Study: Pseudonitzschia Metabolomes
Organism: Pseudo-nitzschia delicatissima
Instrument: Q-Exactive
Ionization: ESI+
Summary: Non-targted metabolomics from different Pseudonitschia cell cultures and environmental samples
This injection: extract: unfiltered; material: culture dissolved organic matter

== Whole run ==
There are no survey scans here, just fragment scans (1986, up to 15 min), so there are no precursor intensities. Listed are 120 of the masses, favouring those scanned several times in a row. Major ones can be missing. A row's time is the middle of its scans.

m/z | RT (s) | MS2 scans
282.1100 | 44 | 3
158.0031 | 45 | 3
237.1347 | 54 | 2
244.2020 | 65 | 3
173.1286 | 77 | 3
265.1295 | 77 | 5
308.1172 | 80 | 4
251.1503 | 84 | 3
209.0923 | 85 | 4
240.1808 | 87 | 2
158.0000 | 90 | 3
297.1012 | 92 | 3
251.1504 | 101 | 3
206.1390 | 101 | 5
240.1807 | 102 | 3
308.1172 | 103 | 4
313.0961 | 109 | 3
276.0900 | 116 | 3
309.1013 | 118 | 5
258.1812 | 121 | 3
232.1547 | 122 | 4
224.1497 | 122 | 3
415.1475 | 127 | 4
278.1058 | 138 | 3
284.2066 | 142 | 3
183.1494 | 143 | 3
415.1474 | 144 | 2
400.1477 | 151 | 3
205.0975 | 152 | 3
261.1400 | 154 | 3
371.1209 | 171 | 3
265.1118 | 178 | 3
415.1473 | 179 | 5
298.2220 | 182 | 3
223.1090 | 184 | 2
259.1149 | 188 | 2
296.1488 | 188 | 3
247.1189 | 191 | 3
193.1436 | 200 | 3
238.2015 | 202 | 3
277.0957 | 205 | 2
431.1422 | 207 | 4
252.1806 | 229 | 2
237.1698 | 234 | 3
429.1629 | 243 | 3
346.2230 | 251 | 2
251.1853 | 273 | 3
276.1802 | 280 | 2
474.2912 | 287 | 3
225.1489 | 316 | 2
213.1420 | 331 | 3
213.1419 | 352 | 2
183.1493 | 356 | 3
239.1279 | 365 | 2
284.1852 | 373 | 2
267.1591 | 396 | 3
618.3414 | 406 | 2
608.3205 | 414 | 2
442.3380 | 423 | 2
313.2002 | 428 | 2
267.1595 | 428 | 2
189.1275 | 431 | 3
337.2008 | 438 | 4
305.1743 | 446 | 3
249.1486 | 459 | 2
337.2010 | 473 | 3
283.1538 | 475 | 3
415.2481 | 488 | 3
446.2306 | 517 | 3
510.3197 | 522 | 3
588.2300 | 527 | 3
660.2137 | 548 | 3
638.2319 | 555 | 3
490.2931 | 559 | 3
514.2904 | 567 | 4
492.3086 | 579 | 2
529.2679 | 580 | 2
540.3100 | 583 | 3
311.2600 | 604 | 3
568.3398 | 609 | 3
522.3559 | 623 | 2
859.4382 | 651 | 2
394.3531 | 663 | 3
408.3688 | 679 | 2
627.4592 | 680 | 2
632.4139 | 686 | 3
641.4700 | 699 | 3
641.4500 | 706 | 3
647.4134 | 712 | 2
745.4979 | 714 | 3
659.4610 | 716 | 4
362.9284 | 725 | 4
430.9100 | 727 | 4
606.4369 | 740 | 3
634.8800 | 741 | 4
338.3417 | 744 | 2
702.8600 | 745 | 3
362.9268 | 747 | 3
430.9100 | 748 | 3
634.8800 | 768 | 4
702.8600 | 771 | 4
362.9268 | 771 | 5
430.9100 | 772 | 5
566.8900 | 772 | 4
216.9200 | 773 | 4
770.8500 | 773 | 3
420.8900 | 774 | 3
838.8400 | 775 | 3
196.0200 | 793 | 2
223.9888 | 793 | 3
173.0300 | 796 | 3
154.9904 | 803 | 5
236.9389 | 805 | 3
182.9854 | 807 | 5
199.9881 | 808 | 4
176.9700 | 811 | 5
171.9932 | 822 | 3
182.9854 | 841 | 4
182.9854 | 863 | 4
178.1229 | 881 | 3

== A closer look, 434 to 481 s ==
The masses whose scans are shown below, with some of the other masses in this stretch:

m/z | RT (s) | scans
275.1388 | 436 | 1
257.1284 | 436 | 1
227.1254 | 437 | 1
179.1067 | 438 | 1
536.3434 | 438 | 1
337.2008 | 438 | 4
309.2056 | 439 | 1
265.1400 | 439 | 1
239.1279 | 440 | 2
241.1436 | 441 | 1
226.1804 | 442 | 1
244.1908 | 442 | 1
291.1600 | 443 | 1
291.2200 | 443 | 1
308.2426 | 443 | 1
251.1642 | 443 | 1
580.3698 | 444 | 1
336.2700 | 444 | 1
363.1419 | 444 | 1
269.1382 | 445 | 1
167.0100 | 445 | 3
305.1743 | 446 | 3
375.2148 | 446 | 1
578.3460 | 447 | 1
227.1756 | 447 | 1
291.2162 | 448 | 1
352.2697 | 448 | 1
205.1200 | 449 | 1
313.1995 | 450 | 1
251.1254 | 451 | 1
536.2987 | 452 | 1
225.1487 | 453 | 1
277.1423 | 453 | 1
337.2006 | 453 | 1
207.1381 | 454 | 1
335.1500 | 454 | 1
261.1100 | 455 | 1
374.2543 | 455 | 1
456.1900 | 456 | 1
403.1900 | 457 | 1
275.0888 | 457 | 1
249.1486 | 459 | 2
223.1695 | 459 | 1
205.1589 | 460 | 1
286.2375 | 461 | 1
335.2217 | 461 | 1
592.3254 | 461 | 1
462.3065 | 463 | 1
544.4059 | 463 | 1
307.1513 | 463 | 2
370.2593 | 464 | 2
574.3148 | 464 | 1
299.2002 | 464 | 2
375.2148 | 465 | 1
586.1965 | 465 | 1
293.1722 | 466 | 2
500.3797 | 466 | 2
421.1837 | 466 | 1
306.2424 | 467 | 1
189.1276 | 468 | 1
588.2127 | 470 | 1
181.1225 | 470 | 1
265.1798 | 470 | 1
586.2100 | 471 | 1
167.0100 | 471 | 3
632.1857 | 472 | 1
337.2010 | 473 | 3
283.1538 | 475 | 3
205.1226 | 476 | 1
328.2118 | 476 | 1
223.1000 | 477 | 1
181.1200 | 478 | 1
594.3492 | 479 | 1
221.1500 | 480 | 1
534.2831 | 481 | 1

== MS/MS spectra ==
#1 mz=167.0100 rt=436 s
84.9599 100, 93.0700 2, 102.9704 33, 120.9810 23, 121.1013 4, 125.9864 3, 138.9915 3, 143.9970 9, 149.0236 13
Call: Probably not a sample metabolite as such: calcium adduct ion, CaC3H8N2O2Na+. Estimated probability 0.86.

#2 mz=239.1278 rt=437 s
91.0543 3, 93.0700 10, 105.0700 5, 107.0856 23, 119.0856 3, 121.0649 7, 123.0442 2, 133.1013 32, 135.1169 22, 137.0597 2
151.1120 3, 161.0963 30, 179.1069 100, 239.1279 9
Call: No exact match. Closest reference: Loliolide, CC1(C)CC(O)CC2(C)OC(=O)C=C12 ([M+H]+ 197.1172), shifted by +42.0106 (+C2H2O). Formula C13H18O4, [M+H]+. Likely change: an acetyl group added.
Peak assignments:
239.1279 precursor
179.1069 C11H15O2+
161.0963 C11H13O+
151.1120 C10H15O+
137.0597 C8H9O2+
135.1169 C10H15+
133.1013 C10H13+
123.0442 C7H7O2+
121.0649 C8H9O+
119.0856 C9H11+
107.0856 C8H11+
105.0700 C8H9+
93.0700 C7H9+
91.0543 C7H7+

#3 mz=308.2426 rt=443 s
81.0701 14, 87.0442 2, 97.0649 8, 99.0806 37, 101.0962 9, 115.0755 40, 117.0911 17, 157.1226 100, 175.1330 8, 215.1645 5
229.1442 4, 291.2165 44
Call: Ion C15H34NO5+, likely [M+NH4]+ of C15H30O5; structure open. Estimated probability 0.92.
Peak assignments:
291.2165 C15H31O5+
215.1645 C12H23O3+
175.1330 C9H19O3+
157.1226 C9H17O2+
117.0911 C6H13O2+
115.0755 C6H11O2+
101.0962 C6H13O+
99.0806 C6H11O+
97.0649 C6H9O+
81.0701 C6H9+

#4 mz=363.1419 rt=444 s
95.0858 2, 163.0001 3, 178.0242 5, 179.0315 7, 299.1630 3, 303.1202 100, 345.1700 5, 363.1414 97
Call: Ion C17H24NaO7+, likely [M+Na]+ of C17H24O7; structure open. Estimated probability 0.96.
Peak assignments:
363.1414 precursor
303.1202 C15H20NaO5+
179.0315 C7H8NaO4+

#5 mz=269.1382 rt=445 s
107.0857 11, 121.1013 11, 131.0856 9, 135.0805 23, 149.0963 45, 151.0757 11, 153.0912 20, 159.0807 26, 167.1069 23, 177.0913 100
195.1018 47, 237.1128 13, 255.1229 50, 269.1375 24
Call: Ion C14H21O5+, likely [M+H]+ of C14H20O5; structure open. Estimated probability 0.88.
Peak assignments:
269.1375 precursor
255.1229 C13H19O5+
237.1128 C13H17O4+
195.1018 C11H15O3+
177.0913 C11H13O2+
167.1069 C10H15O2+
159.0807 C11H11O+
153.0912 C9H13O2+
151.0757 C9H11O2+
149.0963 C10H13O+
135.0805 C9H11O+
131.0856 C10H11+
121.1013 C9H13+
107.0857 C8H11+

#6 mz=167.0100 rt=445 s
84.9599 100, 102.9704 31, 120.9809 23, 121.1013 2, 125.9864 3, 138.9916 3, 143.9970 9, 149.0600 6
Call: Probably not a sample metabolite as such: calcium adduct ion, CaC3H8N2O2Na+. Estimated probability 0.86.

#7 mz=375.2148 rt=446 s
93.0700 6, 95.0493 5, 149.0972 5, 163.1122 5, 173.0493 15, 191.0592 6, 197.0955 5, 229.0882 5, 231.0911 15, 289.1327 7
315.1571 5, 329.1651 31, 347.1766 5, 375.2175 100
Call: By mass alone: 163.1122 C11H15O+, 95.0493 C6H7O+, 93.0700 C7H9+.

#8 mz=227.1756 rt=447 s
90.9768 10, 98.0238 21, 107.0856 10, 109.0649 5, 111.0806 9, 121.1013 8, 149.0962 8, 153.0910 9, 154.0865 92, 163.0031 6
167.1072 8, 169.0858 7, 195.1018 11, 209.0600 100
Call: By mass alone: 154.0865 C8H12NO2+, 121.1013 C9H13+, 111.0806 C7H11O+, 109.0649 C7H9O+, 107.0856 C8H11+, 98.0238 C4H4NO2+.

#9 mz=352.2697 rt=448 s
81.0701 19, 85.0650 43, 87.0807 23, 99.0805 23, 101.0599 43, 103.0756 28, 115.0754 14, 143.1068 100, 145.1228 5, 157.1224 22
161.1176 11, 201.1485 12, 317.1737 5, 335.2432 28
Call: Ion C17H38NO6+, likely [M+NH4]+ of C17H34O6; structure open. Estimated probability 0.97.
Peak assignments:
335.2432 C17H35O6+
161.1176 C8H17O3+
157.1224 C9H17O2+
145.1228 C8H17O2+
143.1068 C8H15O2+
115.0754 C6H11O2+
103.0756 C5H11O2+
101.0599 C5H9O2+
99.0805 C6H11O+
87.0807 C5H11O+
85.0650 C5H9O+
81.0701 C6H9+

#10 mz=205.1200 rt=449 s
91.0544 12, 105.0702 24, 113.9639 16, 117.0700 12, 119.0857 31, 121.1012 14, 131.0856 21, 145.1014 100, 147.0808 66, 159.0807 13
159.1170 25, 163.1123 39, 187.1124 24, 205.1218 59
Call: The ion is C13H17O2+. Estimated probability 0.92.
Peak assignments:
205.1218 precursor
187.1124 C13H15O+
163.1123 C11H15O+
159.1170 C12H15+
159.0807 C11H11O+
147.0808 C10H11O+
145.1014 C11H13+
131.0856 C10H11+
121.1012 C9H13+
119.0857 C9H11+
117.0700 C9H9+
105.0702 C8H9+
91.0544 C7H7+

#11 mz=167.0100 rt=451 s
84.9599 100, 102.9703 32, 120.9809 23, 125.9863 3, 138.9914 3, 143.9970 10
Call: Probably not a sample metabolite as such: calcium adduct ion, CaC3H8N2O2Na+. Estimated probability 0.86.

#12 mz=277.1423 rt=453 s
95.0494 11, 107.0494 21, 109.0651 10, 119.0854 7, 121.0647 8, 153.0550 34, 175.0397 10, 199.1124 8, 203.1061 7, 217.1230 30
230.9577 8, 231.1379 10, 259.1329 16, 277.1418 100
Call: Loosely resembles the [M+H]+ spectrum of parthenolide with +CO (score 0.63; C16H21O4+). Ranked ion formulas (unconfirmed): C16H21O4+ 0.88. Under C16H21O4+: fragment formulas: 259.1329 C16H19O3+, 231.1379 C15H19O2+, 217.1230 C14H17O2+, 203.1061 C13H15O2+, 199.1124 C14H15O+, 175.0397 C10H7O3+, 153.0550 C8H9O3+, 121.0647 C8H9O+, 119.0854 C9H11+, 109.0651 C7H9O+, 107.0494 C7H7O+, 95.0494 C6H7O+. Mass differences fit H2O to 259.1329, CH2O2 to 231.1379.

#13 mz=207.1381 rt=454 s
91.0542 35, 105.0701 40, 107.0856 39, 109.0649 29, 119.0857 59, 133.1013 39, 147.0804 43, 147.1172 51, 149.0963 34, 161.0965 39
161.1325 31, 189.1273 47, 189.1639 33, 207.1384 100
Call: The ion is C13H19O2+. Estimated probability 1.00.
Peak assignments:
207.1384 precursor
189.1273 C13H17O+
161.1325 C12H17+
161.0965 C11H13O+
149.0963 C10H13O+
147.1172 C11H15+
147.0804 C10H11O+
133.1013 C10H13+
119.0857 C9H11+
109.0649 C7H9O+
107.0856 C8H11+
105.0701 C8H9+
91.0542 C7H7+

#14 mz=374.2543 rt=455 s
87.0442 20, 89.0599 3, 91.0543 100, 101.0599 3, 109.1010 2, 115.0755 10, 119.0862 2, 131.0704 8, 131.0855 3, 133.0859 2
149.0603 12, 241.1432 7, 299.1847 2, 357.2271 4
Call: The ion is C19H36NO6+. Estimated probability 0.97. Likely class: Benzene and substituted derivatives.
Peak assignments:
241.1432 C13H21O4+
149.0603 C9H9O2+
131.0704 C6H11O3+
115.0755 C6H11O2+
91.0543 C7H7+
87.0442 C4H7O2+

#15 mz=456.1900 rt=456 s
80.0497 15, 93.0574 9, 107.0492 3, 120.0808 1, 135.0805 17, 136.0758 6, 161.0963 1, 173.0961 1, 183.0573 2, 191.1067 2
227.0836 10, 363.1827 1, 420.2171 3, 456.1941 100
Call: Ranked ion formulas (unconfirmed): C20H31N3O7P+ 0.27. By mass alone: 136.0758 C8H10NO+, 135.0805 C9H11O+, 107.0492 C7H7O+, 80.0497 C5H6N+. Often a marker: 136.0758 (tyrosine immonium); isomers are possible.

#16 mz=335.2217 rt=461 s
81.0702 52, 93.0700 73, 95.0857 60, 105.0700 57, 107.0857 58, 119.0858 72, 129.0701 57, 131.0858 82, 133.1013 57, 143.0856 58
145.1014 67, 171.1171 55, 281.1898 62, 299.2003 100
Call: Ion C20H31O4+, likely [M+H]+ of C20H30O4; structure open. Estimated probability 0.86.
Peak assignments:
299.2003 C20H27O2+
281.1898 C20H25O+
171.1171 C13H15+
145.1014 C11H13+
143.0856 C11H11+
133.1013 C10H13+
131.0858 C10H11+
129.0701 C10H9+
119.0858 C9H11+
107.0857 C8H11+
105.0700 C8H9+
95.0857 C7H11+
93.0700 C7H9+
81.0702 C6H9+

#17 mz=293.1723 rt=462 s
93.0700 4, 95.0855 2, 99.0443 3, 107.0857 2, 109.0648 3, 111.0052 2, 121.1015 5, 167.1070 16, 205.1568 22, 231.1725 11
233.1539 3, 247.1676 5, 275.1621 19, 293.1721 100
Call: Ion C15H26NaO4+, likely [M+Na]+ of C15H26O4; structure open. Estimated probability 0.77.
Peak assignments:
293.1721 precursor
275.1621 C15H24NaO3+
247.1676 C14H24NaO2+
233.1539 C15H21O2+
231.1725 C14H24NaO+
205.1568 C12H22NaO+
167.1070 C10H15O2+
121.1015 C9H13+
111.0052 C3H4NaO3+
109.0648 C7H9O+
107.0857 C8H11+
99.0443 C5H7O2+
95.0855 C7H11+
93.0700 C7H9+

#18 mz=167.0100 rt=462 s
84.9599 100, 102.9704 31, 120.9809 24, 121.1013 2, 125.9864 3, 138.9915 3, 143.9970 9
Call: Probably not a sample metabolite as such: calcium adduct ion, CaC3H8N2O2Na+. Estimated probability 0.86.

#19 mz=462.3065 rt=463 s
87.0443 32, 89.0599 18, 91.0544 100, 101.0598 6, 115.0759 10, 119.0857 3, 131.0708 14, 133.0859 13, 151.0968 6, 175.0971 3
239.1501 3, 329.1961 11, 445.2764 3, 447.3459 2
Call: Ion C23H44NO8+, likely [M+NH4]+ of C23H40O8; structure open. Estimated probability 0.95.
Peak assignments:
329.1961 C17H29O6+
151.0968 C6H15O4+
133.0859 C6H13O3+
131.0708 C6H11O3+
115.0759 C6H11O2+
101.0598 C5H9O2+
91.0544 C7H7+
89.0599 C4H9O2+
87.0443 C4H7O2+

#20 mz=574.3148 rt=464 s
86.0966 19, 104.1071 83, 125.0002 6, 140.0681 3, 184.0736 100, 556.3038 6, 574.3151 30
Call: Ion C28H49NO9P+, likely [M+H]+ of C28H48NO9P; structure open. Estimated probability 0.91.
Peak assignments:
574.3151 precursor
556.3038 C28H47NO8P+
184.0736 C5H15NO4P+
125.0002 C2H6O4P+
104.1071 C5H14NO+
86.0966 C5H12N+

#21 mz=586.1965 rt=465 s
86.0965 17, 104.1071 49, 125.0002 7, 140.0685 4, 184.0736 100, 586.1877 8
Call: Ranked ion formulas (unconfirmed): C21H41NNaO12S2+ 0.09. By mass alone: 104.1071 C5H14NO+, 86.0965 C5H12N+. Often a marker: 104.1071 (choline); isomers are possible.

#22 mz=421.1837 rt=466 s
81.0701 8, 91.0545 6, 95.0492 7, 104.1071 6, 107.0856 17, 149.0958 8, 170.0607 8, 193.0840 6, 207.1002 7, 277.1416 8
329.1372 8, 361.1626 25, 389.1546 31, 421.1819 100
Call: Best ion formula, uncertain: C20H30NaO8+. Estimated probability 0.79.
Peak assignments:
421.1819 precursor
361.1626 C18H26NaO6+
277.1416 C14H22NaO4+
207.1002 C10H16NaO3+
193.0840 C9H14NaO3+
149.0958 C10H13O+
107.0856 C8H11+
95.0492 C6H7O+
91.0545 C7H7+
81.0701 C6H9+

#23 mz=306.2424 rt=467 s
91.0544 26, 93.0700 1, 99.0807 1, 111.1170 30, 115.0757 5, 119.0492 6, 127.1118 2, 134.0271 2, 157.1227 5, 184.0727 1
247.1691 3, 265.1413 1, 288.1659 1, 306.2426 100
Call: Best ion formula, uncertain: C19H32NO2+. Estimated probability 0.61.
Peak assignments:
306.2426 precursor
247.1691 C16H23O2+
157.1227 C9H17O2+
127.1118 C8H15O+
119.0492 C8H7O+
115.0757 C6H11O2+
111.1170 C8H15+
91.0544 C7H7+

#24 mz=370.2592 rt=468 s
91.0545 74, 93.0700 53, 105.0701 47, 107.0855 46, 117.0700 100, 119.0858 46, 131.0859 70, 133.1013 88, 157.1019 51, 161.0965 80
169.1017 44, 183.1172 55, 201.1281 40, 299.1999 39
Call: Ion C20H36NO5+, likely [M+NH4]+ of C20H32O5; structure open. Estimated probability 0.98.
Peak assignments:
299.1999 C20H27O2+
201.1281 C14H17O+
183.1172 C14H15+
169.1017 C13H13+
161.0965 C11H13O+
157.1019 C12H13+
133.1013 C10H13+
131.0859 C10H11+
119.0858 C9H11+
117.0700 C9H9+
107.0855 C8H11+
105.0701 C8H9+
93.0700 C7H9+
91.0545 C7H7+

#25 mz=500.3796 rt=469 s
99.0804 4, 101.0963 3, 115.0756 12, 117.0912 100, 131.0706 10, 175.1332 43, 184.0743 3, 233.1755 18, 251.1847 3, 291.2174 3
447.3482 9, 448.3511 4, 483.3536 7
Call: [M+NH4]+ of C24H50O9, probably PPG (8), CC(O)COC(C)COC(C)COC(C)COC(C)COC(C)COC(C)COC(C)CO. Estimated probability 0.77.
Peak assignments:
483.3536 C24H51O9+
233.1755 C12H25O4+
175.1332 C9H19O3+
131.0706 C6H11O3+
117.0912 C6H13O2+
115.0756 C6H11O2+
Chance of each structure for C24H50O9 [M+NH4]+:
PPG (8), CC(O)COC(C)COC(C)COC(C)COC(C)COC(C)COC(C)COC(C)CO, p=77%
OCCCOCCCOCCCOCCCOCCCOCCCOCCCOCCCO, p=5%
CC(O)COC(C)COC(C)COC(C)COCC(C)OCC(C)OCC(C)OCC(C)O, p=4%
something else, p=14%

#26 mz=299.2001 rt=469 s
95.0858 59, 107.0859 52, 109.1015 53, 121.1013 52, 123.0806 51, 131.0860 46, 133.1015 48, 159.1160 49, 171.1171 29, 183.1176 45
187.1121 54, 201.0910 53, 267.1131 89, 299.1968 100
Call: Appears at about the same time as scan 16, and the two masses fit one molecule, C20H30O4, as [M+H]+ there and [M+H-2H2O]+ here. That would make the ion C20H27O2+.
Peak assignments:
201.0910 C13H13O2+
187.1121 C13H15O+
183.1176 C14H15+
171.1171 C13H15+
133.1015 C10H13+
131.0860 C10H11+
123.0806 C8H11O+
121.1013 C9H13+
109.1015 C8H13+
107.0859 C8H11+
95.0858 C7H11+

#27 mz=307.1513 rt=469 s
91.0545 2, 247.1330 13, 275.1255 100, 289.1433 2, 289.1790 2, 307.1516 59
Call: Ion C15H24NaO5+, likely [M+Na]+ of C15H24O5; structure open. A better scan would help confirm this. Estimated probability 0.87.
Peak assignments:
307.1516 precursor
275.1255 C14H20NaO4+
247.1330 C15H19O3+

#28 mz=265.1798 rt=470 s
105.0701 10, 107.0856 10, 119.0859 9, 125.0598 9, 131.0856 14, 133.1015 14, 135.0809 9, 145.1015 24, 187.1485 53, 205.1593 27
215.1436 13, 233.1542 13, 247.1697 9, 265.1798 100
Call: The ion is C16H25O3+. Estimated probability 1.00.
Peak assignments:
265.1798 precursor
247.1697 C16H23O2+
233.1542 C15H21O2+
215.1436 C15H19O+
205.1593 C14H21O+
187.1485 C14H19+
145.1015 C11H13+
135.0809 C9H11O+
133.1015 C10H13+
131.0856 C10H11+
125.0598 C7H9O2+
119.0859 C9H11+
107.0856 C8H11+
105.0701 C8H9+

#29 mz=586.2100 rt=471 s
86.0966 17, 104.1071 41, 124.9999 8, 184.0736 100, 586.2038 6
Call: By mass alone: 104.1071 C5H14NO+, 86.0966 C5H12N+. Often a marker: 104.1071 (choline); isomers are possible.

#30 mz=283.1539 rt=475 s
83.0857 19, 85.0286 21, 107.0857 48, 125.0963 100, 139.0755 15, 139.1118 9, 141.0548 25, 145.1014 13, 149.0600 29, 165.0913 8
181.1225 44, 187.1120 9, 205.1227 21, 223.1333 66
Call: Ion C15H23O5+, likely [M+H]+ of C15H22O5; structure open. Estimated probability 0.89.
Peak assignments:
223.1333 C13H19O3+
205.1227 C13H17O2+
187.1120 C13H15O+
181.1225 C11H17O2+
165.0913 C10H13O2+
149.0600 C9H9O2+
145.1014 C11H13+
141.0548 C7H9O3+
139.1118 C9H15O+
139.0755 C8H11O2+
125.0963 C8H13O+
107.0857 C8H11+
85.0286 C4H5O2+
83.0857 C6H11+

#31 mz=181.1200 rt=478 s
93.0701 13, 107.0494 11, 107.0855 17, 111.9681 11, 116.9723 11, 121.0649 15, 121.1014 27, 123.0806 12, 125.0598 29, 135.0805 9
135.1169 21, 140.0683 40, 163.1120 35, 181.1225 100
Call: By mass alone: 135.0805 C9H11O+, 123.0806 C8H11O+, 121.0649 C8H9O+, 107.0855 C8H11+, 107.0494 C7H7O+.

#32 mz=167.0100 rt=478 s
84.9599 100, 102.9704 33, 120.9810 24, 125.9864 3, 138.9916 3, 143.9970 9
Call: Probably not a sample metabolite as such: calcium adduct ion, CaC3H8N2O2Na+. Estimated probability 0.86.

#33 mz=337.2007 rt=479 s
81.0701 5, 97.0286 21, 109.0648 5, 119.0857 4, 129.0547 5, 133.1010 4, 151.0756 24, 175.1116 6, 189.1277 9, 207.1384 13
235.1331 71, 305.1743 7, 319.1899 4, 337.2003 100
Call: Ion C19H29O5+, likely [M+H]+ of C19H28O5; structure open. Estimated probability 0.82.
Peak assignments:
337.2003 precursor
319.1899 C19H27O4+
305.1743 C18H25O4+
235.1331 C14H19O3+
207.1384 C13H19O2+
189.1277 C13H17O+
175.1116 C12H15O+
151.0756 C9H11O2+
133.1010 C10H13+
129.0547 C6H9O3+
119.0857 C9H11+
109.0648 C7H9O+
97.0286 C5H5O2+
81.0701 C6H9+

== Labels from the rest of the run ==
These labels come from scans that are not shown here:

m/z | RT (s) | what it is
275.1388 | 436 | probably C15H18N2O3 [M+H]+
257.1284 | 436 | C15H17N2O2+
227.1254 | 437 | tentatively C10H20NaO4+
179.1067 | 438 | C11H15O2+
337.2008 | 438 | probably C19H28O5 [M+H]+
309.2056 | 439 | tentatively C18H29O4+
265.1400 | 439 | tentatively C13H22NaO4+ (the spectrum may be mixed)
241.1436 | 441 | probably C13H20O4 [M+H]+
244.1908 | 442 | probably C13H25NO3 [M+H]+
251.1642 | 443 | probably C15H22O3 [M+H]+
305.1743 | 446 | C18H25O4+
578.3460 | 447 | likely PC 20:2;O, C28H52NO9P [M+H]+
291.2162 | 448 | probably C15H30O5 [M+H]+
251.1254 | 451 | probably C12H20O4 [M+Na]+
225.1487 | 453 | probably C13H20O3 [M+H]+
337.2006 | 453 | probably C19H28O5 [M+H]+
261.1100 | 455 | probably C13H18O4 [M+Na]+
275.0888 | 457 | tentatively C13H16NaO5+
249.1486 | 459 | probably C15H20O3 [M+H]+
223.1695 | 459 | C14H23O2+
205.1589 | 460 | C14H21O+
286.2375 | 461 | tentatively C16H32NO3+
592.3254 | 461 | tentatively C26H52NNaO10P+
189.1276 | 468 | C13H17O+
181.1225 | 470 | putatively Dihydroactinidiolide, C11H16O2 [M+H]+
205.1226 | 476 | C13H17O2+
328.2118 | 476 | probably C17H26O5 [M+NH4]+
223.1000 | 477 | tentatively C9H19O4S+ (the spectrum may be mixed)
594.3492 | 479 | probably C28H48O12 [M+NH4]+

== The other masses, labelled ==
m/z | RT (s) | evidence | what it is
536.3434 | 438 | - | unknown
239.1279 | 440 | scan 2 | probably C13H18O4 [M+H]+
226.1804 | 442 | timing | probably [M+H-H2O]+ of the molecule that gives 244.1908 (C13H25NO3)
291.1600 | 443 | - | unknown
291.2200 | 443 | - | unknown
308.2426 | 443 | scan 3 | probably C15H30O5 [M+NH4]+
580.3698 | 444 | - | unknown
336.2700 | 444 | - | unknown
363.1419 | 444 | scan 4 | probably C17H24O7 [M+Na]+
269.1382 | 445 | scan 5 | probably C14H20O5 [M+H]+
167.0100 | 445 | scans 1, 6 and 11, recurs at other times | probably a calcium adduct ion (perhaps background, or a peak's tail)
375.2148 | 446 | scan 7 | unknown
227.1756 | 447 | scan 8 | unknown
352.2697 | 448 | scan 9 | probably C17H34O6 [M+NH4]+
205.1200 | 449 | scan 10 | C13H17O2+
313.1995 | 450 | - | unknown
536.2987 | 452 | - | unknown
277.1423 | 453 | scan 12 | unknown
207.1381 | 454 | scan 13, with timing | probably [M+H-H2O]+ of the molecule that gives 225.1487 (C13H20O3)
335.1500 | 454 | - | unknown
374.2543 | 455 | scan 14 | C19H36NO6+
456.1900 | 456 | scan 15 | unknown
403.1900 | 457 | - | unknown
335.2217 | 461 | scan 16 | probably C20H30O4 [M+H]+
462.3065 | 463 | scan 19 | probably C23H40O8 [M+NH4]+
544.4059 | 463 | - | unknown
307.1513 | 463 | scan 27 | probably C15H24O5 [M+Na]+
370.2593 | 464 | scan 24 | probably C20H32O5 [M+NH4]+
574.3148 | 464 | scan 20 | probably C28H48NO9P [M+H]+
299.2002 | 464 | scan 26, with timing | probably [M+H-2H2O]+ of the molecule that gives 335.2217 (C20H30O4)
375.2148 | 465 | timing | probably [M+Na]+ of the molecule that gives 370.2593 (C20H32O5)
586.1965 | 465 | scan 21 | unknown
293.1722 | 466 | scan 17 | probably C15H26O4 [M+Na]+
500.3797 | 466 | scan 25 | likely PPG (8), C24H50O9 [M+NH4]+, usually a lab contaminant
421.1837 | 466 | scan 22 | tentatively C20H30NaO8+
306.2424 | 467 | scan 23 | tentatively C19H32NO2+
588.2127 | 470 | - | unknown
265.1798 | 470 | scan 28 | C16H25O3+
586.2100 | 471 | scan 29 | unknown
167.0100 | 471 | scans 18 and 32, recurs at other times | probably a calcium adduct ion (perhaps background, or a peak's tail)
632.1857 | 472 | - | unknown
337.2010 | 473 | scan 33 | probably C19H28O5 [M+H]+
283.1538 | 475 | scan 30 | probably C15H22O5 [M+H]+
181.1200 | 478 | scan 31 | unknown
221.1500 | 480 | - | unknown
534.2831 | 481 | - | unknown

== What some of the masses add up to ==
- At 442 s, 2 masses probably come from one molecule, C13H25NO3: 244.1908 [M+H]+ and 226.1804 [M+H-H2O]+.
- At 453 s, 2 masses probably come from one molecule, C13H20O3: 225.1487 [M+H]+ and 207.1381 [M+H-H2O]+.
- At 461 s, 2 masses probably come from one molecule, C20H30O4: 335.2217 [M+H]+ and 299.2002 [M+H-2H2O]+.
- At 464 s, 2 masses probably come from one molecule, C20H32O5: 370.2593 [M+NH4]+ and 375.2148 [M+Na]+.